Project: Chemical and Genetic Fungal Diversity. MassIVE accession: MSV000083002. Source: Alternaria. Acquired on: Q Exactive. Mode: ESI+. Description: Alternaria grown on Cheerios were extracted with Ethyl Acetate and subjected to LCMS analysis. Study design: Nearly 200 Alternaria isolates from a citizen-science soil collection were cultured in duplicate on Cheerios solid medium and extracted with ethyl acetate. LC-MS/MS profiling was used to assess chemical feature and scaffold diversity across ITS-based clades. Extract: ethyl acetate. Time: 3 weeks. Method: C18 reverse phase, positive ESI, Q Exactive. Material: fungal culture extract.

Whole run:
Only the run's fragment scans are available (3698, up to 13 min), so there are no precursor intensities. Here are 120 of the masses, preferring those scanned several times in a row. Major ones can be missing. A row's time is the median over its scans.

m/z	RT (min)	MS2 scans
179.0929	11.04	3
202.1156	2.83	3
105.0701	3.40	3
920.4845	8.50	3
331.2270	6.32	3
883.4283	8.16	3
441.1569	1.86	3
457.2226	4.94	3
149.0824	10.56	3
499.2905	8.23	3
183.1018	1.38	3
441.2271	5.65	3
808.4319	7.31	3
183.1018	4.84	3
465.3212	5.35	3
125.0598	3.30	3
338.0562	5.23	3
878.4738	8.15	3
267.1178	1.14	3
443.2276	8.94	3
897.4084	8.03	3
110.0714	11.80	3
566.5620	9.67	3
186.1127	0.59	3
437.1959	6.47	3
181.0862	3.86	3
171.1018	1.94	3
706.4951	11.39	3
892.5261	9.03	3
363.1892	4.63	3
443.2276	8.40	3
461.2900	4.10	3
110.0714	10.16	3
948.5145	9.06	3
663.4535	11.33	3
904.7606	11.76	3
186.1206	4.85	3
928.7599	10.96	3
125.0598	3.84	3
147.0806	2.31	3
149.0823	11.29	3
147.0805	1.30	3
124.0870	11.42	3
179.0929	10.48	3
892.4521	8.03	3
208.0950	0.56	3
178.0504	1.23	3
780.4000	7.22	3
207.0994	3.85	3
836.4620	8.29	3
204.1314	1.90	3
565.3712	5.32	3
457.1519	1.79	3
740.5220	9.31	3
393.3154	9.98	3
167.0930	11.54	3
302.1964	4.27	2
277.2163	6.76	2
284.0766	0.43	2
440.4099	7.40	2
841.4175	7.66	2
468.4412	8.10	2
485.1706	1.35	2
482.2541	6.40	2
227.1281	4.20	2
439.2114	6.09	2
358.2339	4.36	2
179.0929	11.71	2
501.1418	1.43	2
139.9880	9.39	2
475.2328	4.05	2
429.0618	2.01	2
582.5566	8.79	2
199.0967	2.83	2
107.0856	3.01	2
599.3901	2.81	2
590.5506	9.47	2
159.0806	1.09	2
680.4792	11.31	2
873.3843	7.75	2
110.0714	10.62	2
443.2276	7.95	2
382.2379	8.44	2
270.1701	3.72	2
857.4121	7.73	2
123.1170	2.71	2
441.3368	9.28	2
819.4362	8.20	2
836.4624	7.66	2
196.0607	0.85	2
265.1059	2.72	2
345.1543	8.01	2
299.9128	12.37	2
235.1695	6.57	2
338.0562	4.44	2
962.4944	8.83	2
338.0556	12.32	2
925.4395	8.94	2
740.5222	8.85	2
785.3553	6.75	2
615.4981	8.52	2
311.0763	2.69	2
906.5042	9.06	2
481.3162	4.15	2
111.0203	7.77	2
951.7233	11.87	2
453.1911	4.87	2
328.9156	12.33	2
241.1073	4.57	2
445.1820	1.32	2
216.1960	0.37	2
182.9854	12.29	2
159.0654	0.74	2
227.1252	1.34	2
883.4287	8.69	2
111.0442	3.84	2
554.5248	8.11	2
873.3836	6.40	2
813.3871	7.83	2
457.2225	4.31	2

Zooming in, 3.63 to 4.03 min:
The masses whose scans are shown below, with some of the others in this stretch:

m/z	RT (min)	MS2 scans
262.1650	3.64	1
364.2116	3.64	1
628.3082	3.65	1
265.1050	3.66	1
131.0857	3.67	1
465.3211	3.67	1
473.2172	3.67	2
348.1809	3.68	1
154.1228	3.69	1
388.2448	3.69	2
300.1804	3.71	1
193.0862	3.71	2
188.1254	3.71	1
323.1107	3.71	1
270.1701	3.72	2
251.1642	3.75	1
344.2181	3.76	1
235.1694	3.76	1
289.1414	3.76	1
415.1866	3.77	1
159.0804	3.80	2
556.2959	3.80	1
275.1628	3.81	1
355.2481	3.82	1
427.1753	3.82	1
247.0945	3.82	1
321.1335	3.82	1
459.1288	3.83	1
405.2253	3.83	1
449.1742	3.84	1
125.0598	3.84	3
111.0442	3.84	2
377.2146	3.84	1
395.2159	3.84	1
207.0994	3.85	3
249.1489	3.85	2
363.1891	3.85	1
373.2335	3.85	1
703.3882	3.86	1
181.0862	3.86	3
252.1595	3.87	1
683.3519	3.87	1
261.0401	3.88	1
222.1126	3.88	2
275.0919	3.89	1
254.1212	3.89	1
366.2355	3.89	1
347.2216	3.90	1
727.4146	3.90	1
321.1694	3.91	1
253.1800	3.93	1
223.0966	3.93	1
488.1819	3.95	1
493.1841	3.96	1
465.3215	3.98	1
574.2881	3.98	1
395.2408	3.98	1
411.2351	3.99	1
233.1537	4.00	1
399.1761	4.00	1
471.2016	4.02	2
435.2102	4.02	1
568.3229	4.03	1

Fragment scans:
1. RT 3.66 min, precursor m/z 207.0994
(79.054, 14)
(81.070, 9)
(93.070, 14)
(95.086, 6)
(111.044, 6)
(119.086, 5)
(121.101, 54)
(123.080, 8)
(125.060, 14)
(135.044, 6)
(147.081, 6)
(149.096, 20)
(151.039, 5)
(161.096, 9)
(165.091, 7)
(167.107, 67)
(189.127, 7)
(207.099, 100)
Best ion formula, uncertain: C10H16NaO3+. (p = 0.81).
Peaks:
207.099 = C10H16NaO3+ (precursor)
167.107 = C10H15O2+
165.091 = C10H13O2+
149.096 = C10H13O+
147.081 = C10H11O+
125.060 = C7H9O2+
123.080 = C8H11O+
119.086 = C9H11+
111.044 = C6H7O2+
95.086 = C7H11+
93.070 = C7H9+
81.070 = C6H9+
79.054 = C6H7+

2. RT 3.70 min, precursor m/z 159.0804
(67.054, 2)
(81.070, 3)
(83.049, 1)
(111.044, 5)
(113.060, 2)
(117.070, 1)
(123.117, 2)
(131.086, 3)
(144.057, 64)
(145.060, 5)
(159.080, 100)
Ion C11H11O+, likely [M+H]+ of C11H10O; structure open. (p = 0.98).
Peaks:
159.080 = C11H11O+ (precursor)
144.057 = C10H8O+•
131.086 = C10H11+
Structure candidates for C11H10O [M+H]+, most likely first:
13% 2-methoxynaphthalene, COc1ccc2ccccc2c1
8% 1-methoxynaphthalene, COc1cccc2ccccc12
79% something else

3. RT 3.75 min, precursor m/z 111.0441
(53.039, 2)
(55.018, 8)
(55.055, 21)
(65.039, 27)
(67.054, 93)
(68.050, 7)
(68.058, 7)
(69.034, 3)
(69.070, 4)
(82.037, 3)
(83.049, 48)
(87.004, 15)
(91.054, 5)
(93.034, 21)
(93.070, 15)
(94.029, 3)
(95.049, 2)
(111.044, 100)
Composition C6H7O2+; not identified further. (p = 1.00).
Peaks:
111.044 = C6H7O2+ (precursor)
93.034 = C6H5O+
83.049 = C5H7O+
67.054 = C5H7+
65.039 = C5H5+
55.055 = C4H7+
55.018 = C3H3O+

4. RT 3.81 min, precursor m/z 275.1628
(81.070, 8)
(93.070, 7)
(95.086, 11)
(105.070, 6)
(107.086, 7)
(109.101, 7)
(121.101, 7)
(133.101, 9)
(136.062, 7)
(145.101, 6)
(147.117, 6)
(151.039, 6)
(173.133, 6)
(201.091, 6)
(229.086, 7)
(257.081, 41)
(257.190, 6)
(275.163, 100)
Fragments with one fitting formula: 173.133 C13H17+, 147.117 C11H15+, 145.101 C11H13+, 136.062 C5H6N5+, 133.101 C10H13+, 109.101 C8H13+, 107.086 C8H11+, 105.070 C8H9+, 95.086 C7H11+, 93.070 C7H9+, 81.070 C6H9+. Commonly read as 136.062 (protonated adenine), though other structures fit.

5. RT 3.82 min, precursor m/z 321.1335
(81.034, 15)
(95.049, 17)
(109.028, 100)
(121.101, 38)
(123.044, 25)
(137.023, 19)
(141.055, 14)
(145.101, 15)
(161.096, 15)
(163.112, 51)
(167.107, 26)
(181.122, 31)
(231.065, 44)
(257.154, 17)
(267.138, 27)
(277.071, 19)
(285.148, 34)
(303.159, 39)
Ion C17H21O6+, likely [M+H]+ of C17H20O6; structure open. (p = 0.84).
Peaks:
277.071 = C14H13O6+
231.065 = C13H11O4+
181.122 = C11H17O2+
167.107 = C10H15O2+
163.112 = C11H15O+
161.096 = C11H13O+
145.101 = C11H13+
141.055 = C7H9O3+
137.023 = C7H5O3+
123.044 = C7H7O2+
109.028 = C6H5O2+
95.049 = C6H7O+
81.034 = C5H5O+

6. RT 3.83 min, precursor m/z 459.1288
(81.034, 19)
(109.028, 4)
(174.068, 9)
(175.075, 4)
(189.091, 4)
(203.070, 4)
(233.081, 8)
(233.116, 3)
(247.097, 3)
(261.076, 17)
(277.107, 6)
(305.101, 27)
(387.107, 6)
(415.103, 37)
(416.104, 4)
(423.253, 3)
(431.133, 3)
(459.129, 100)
Best ion formula, uncertain: C23H23O10+. (p = 0.78).
Peaks:
459.129 = C23H23O10+ (precursor)
431.133 = C22H23O9+
415.103 = C21H19O9+
387.107 = C20H19O8+
277.107 = C15H17O5+
261.076 = C14H13O5+
247.097 = C14H15O4+
233.081 = C13H13O4+
203.070 = C12H11O3+
189.091 = C12H13O2+
175.075 = C11H11O2+
174.068 = C11H10O2+•
109.028 = C6H5O2+
81.034 = C5H5O+

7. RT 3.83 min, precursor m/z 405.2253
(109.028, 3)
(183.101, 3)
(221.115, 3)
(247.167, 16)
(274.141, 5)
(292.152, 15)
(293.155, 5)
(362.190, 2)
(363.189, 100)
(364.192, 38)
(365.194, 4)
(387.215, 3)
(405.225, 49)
Best ion formula, uncertain: C21H34NaO6+. This scan alone may not settle the call. Much of the strong signal is not assigned to this ion.

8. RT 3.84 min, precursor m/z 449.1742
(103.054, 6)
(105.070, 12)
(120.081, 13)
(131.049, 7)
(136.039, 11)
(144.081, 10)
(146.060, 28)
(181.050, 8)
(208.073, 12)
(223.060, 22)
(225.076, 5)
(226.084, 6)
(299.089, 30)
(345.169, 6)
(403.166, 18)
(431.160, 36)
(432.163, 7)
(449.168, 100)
Fragments with one fitting formula: 144.081 C10H10N+, 120.081 C8H10N+, 105.070 C8H9+, 103.054 C8H7+. Commonly read as 120.081 (phenylalanine immonium), though other structures fit.

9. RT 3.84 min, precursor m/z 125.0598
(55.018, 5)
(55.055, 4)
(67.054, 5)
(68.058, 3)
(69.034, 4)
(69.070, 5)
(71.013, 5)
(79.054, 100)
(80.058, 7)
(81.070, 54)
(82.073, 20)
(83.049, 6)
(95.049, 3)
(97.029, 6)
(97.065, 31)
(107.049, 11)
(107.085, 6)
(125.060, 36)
Composition C7H9O2+; not identified further. (p = 0.99).
Peaks:
125.060 = C7H9O2+ (precursor)
107.049 = C7H7O+
97.065 = C6H9O+
97.029 = C5H5O2+
83.049 = C5H7O+
81.070 = C6H9+
79.054 = C6H7+
71.013 = C3H3O2+
69.070 = C5H9+
67.054 = C5H7+
55.055 = C4H7+
55.018 = C3H3O+

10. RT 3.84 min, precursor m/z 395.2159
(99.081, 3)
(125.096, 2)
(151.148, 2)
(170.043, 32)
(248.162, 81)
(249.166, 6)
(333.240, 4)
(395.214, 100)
Best ion formula, uncertain: C18H32N2NaO6+. (p = 0.53).
Peaks:
395.214 = C18H32N2NaO6+ (precursor)
248.162 = C13H23NNaO2+
170.043 = C5H9NNaO4+

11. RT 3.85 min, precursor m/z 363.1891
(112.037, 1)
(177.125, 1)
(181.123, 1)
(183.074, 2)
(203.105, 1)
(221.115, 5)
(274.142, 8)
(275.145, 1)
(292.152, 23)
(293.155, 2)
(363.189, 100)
Best ion formula, uncertain: C17H28N2NaO5+. (p = 0.68).
Peaks:
363.189 = C17H28N2NaO5+ (precursor)
292.152 = C14H23NNaO4+
274.142 = C14H21NNaO3+
221.115 = C11H18NaO3+
183.074 = C6H12N2NaO3+
112.037 = C3H7NNaO2+

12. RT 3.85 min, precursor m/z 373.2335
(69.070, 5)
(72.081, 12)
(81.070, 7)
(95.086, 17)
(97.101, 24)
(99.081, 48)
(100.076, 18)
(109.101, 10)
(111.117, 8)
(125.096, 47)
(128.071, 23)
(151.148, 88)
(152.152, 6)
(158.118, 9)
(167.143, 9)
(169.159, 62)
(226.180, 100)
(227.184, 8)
Best ion formula, uncertain: C18H33N2O6+. This ion alone may not settle the call. (p = 0.79).
Peaks:
226.180 = C13H24NO2+
169.159 = C11H21O+
167.143 = C11H19O+
158.118 = C8H16NO2+
151.148 = C11H19+
128.071 = C6H10NO2+
125.096 = C8H13O+
111.117 = C8H15+
109.101 = C8H13+
100.076 = C5H10NO+
99.081 = C6H11O+
97.101 = C7H13+
95.086 = C7H11+
81.070 = C6H9+
72.081 = C4H10N+
69.070 = C5H9+

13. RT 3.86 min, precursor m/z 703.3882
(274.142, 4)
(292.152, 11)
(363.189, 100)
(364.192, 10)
Ion C34H56N4NaO10+, likely [2M+Na]+ of C17H28N2O5; structure open. This ion alone may not settle the call. (p = 0.86).
Peaks:
363.189 = C17H28N2NaO5+
292.152 = C14H23NNaO4+

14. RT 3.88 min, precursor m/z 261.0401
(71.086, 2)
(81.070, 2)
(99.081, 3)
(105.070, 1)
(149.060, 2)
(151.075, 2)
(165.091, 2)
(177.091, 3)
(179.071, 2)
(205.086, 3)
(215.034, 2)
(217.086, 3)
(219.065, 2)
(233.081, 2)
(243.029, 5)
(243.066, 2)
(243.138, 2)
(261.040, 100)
Probably not a sample metabolite as such: calcium adduct ion, CaC7H13N2O6+. (p = 0.57)

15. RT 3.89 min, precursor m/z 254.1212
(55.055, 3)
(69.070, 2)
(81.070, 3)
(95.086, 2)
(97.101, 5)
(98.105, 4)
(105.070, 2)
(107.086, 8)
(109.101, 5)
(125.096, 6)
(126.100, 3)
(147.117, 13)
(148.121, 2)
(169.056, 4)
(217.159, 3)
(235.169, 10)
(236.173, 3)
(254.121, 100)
Fragments with one fitting formula: 147.117 C11H15+, 125.096 C8H13O+, 109.101 C8H13+, 107.086 C8H11+, 105.070 C8H9+, 97.101 C7H13+, 95.086 C7H11+, 81.070 C6H9+, 69.070 C5H9+, 55.055 C4H7+.

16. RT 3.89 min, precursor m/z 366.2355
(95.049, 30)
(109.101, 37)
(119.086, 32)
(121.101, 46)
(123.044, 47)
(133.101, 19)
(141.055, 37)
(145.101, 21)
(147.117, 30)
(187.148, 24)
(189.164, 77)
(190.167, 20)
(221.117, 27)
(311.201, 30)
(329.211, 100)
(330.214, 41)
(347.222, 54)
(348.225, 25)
Ion C21H33O5+, likely [M+H]+ of C21H32O5; structure open. What was isolated is the M+1 isotope of that ion. (p = 0.89)

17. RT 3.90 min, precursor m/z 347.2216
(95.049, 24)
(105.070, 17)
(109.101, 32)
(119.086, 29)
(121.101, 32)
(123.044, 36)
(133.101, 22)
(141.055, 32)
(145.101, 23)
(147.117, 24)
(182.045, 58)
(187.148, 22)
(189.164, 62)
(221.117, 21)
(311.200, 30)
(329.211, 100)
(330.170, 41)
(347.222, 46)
Composition C21H31O4+; not identified further. (p = 1.00).
Peaks:
347.222 = C21H31O4+ (precursor)
329.211 = C21H29O3+
311.200 = C21H27O2+
221.117 = C13H17O3+
189.164 = C14H21+
187.148 = C14H19+
147.117 = C11H15+
145.101 = C11H13+
141.055 = C7H9O3+
133.101 = C10H13+
123.044 = C7H7O2+
119.086 = C9H11+
109.101 = C8H13+
105.070 = C8H9+
95.049 = C6H7O+

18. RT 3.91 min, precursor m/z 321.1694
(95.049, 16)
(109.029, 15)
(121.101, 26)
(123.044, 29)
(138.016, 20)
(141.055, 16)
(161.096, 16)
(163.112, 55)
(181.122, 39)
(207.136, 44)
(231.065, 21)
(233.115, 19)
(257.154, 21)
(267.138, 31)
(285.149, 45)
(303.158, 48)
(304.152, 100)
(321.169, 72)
Ion C18H25O5+, likely [M+H]+ of C18H24O5; structure open. (p = 0.90).
Peaks:
321.169 = C18H25O5+ (precursor)
285.149 = C18H21O3+
267.138 = C18H19O2+
257.154 = C17H21O2+
181.122 = C11H17O2+
163.112 = C11H15O+
161.096 = C11H13O+
141.055 = C7H9O3+
123.044 = C7H7O2+
109.029 = C6H5O2+
95.049 = C6H7O+
Structure candidates for C18H24O5 [M+H]+, most likely first:
4% CC12CCC3C(CCC4(O)C(O)C(=O)C=CC34O)C1CCC2=O
3% Tricycloalternarene L, CC(CCC(=O)O)C1=CCC2(C)OC3=C(CC12)C(=O)CCC3O
3% Tricycloalternarene a, CC(CCC(=O)O)C1=CCC2(C)OC3=C(CC12)C(=O)C(O)CC3
90% something else

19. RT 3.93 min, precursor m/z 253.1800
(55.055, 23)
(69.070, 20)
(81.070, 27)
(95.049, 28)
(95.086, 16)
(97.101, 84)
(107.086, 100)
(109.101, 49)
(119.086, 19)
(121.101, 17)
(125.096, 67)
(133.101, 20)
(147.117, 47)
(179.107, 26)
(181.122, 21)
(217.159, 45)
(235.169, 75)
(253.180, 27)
Ion C15H25O3+, likely [M+H]+ of C15H24O3; structure open. (p = 0.79).
Peaks:
253.180 = C15H25O3+ (precursor)
235.169 = C15H23O2+
217.159 = C15H21O+
181.122 = C11H17O2+
179.107 = C11H15O2+
147.117 = C11H15+
133.101 = C10H13+
125.096 = C8H13O+
119.086 = C9H11+
109.101 = C8H13+
107.086 = C8H11+
97.101 = C7H13+
95.086 = C7H11+
95.049 = C6H7O+
81.070 = C6H9+
69.070 = C5H9+
55.055 = C4H7+

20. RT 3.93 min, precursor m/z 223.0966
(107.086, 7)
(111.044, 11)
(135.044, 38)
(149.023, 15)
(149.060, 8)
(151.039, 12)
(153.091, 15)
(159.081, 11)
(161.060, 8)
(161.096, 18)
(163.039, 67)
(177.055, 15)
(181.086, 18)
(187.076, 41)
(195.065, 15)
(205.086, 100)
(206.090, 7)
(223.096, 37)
Composition C12H15O4+; not identified further. (p = 1.00).
Peaks:
223.096 = C12H15O4+ (precursor)
205.086 = C12H13O3+
195.065 = C10H11O4+
187.076 = C12H11O2+
181.086 = C10H13O3+
177.055 = C10H9O3+
163.039 = C9H7O3+
161.096 = C11H13O+
161.060 = C10H9O2+
159.081 = C11H11O+
153.091 = C9H13O2+
151.039 = C8H7O3+
149.060 = C9H9O2+
149.023 = C8H5O3+
135.044 = C8H7O2+
111.044 = C6H7O2+
107.086 = C8H11+

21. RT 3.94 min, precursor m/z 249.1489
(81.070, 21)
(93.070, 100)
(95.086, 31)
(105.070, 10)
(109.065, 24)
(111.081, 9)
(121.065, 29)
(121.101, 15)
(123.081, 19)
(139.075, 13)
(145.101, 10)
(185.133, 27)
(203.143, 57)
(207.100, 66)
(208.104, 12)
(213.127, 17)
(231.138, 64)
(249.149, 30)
Ion C15H21O3+, likely [M+H]+ of C15H20O3; structure open. (p = 0.83).
Peaks:
249.149 = C15H21O3+ (precursor)
231.138 = C15H19O2+
213.127 = C15H17O+
203.143 = C14H19O+
185.133 = C14H17+
145.101 = C11H13+
139.075 = C8H11O2+
123.081 = C8H11O+
121.065 = C8H9O+
111.081 = C7H11O+
109.065 = C7H9O+
105.070 = C8H9+
95.086 = C7H11+
93.070 = C7H9+
81.070 = C6H9+

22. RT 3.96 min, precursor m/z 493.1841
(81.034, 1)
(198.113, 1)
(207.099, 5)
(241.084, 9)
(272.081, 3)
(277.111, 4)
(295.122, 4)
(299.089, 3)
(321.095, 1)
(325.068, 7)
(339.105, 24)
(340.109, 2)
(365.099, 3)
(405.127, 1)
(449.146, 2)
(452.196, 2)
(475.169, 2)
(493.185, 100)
Best ion formula, uncertain: C26H30NaO8+. (p = 0.58).
Peaks:
493.185 = C26H30NaO8+ (precursor)
365.099 = C19H18NaO6+
339.105 = C14H20NaO8+
325.068 = C16H14NaO6+
321.095 = C14H18NaO7+
299.089 = C15H16NaO5+
272.081 = C17H13NaO2+•
241.084 = C13H14NaO3+
207.099 = C10H16NaO3+
81.034 = C5H5O+

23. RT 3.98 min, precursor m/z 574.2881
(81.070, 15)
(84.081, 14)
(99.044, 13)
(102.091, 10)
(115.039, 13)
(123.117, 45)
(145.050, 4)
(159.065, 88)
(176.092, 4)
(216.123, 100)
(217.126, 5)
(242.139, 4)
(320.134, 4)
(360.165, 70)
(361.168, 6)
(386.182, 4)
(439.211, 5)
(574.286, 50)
Best ion formula, uncertain: C27H44NO12+. (p = 0.78).
Peaks:
574.286 = C27H44NO12+ (precursor)
439.211 = C26H31O6+
360.165 = C16H26NO8+
242.139 = C12H20NO4+
216.123 = C10H18NO4+
176.092 = C7H14NO4+
159.065 = C7H11O4+
145.050 = C6H9O4+
123.117 = C9H15+
115.039 = C5H7O3+
102.091 = C5H12NO+
99.044 = C5H7O2+
84.081 = C5H10N+
81.070 = C6H9+

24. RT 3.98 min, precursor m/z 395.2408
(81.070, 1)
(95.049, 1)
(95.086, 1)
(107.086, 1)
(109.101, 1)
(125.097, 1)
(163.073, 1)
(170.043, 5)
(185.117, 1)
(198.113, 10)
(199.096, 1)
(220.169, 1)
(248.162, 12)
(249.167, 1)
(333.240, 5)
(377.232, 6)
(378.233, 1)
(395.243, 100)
Fragments with one fitting formula: 125.097 C8H13O+, 109.101 C8H13+, 107.086 C8H11+, 95.086 C7H11+, 95.049 C6H7O+, 81.070 C6H9+.

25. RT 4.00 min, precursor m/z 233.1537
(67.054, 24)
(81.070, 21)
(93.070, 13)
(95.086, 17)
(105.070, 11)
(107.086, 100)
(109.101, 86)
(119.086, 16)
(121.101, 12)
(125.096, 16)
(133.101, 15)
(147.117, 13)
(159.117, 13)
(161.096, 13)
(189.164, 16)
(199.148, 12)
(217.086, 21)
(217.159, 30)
Composition C15H21O2+; not identified further. (p = 1.00).
Peaks:
189.164 = C14H21+
161.096 = C11H13O+
159.117 = C12H15+
147.117 = C11H15+
133.101 = C10H13+
125.096 = C8H13O+
119.086 = C9H11+
109.101 = C8H13+
107.086 = C8H11+
105.070 = C8H9+
95.086 = C7H11+
93.070 = C7H9+
81.070 = C6H9+
67.054 = C5H7+

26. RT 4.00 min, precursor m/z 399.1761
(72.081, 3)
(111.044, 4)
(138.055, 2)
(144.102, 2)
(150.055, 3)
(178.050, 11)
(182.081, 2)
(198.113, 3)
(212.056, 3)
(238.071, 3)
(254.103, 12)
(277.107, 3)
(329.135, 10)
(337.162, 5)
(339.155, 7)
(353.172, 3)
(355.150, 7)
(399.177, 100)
Best ion formula, uncertain: C18H27N2O8+. (p = 0.58).
Peaks:
399.177 = C18H27N2O8+ (precursor)
355.150 = C16H23N2O7+
353.172 = C17H25N2O6+
339.155 = C16H23N2O6+
329.135 = C14H21N2O7+
277.107 = C15H17O5+
254.103 = C12H16NO5+
238.071 = C11H12NO5+
212.056 = C9H10NO5+
198.113 = C10H16NO3+
182.081 = C9H12NO3+
178.050 = C9H8NO3+
150.055 = C8H8NO2+
144.102 = C7H14NO2+
138.055 = C7H8NO2+
111.044 = C6H7O2+
72.081 = C4H10N+

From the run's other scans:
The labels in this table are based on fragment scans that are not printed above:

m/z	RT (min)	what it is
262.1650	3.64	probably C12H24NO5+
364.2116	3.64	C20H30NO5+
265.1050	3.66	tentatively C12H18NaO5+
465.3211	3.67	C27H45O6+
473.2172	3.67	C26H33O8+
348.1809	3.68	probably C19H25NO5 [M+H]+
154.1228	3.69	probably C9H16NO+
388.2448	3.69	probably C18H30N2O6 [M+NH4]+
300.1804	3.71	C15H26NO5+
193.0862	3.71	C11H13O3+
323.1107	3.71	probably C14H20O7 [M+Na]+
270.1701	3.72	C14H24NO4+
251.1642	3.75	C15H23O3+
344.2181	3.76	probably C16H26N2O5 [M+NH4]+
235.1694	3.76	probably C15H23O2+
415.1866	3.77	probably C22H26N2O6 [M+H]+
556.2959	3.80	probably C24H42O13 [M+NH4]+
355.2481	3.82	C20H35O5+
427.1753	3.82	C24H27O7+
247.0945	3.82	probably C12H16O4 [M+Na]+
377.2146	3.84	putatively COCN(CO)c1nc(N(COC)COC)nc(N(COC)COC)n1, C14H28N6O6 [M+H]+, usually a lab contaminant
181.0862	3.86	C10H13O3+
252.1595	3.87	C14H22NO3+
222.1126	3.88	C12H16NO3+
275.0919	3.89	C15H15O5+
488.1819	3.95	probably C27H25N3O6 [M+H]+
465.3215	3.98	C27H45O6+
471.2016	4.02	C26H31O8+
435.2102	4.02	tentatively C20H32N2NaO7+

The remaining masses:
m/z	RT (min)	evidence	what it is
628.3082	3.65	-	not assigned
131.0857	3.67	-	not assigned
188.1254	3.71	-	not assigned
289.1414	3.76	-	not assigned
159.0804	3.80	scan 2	probably C11H10O [M+H]+
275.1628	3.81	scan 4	not assigned
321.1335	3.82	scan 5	probably C17H20O6 [M+H]+
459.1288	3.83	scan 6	tentatively C23H23O10+
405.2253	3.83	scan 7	tentatively C21H34NaO6+ (the spectrum may be mixed)
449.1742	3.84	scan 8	not assigned
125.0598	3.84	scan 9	C7H9O2+
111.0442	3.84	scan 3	C6H7O2+
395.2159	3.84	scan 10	tentatively C18H32N2NaO6+
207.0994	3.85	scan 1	tentatively C10H16NaO3+
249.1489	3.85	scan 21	probably C15H20O3 [M+H]+
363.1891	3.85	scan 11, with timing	probably [M+Na]+ of the molecule that gives 703.3882 (C17H28N2O5)
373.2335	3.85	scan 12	tentatively C18H33N2O6+
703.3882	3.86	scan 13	probably C17H28N2O5 [2M+Na]+
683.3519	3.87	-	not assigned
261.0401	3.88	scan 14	probably a calcium adduct ion
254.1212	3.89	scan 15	not assigned
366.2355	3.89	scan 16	perhaps an isotope peak of C21H33O5+
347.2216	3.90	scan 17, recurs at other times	C21H31O4+ (perhaps background, or a peak's tail)
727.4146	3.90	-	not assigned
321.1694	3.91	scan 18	probably C18H24O5 [M+H]+
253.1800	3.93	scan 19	probably C15H24O3 [M+H]+
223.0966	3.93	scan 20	C12H15O4+
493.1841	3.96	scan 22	tentatively C26H30NaO8+
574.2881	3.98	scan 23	tentatively C27H44NO12+
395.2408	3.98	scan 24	not assigned
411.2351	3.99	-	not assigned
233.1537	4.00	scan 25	C15H21O2+
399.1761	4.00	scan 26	tentatively C18H27N2O8+
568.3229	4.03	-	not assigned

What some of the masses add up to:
- At 3.86 min, 2 masses probably come from one molecule, C17H28N2O5: 703.3882 [2M+Na]+ and 363.1891 [M+Na]+.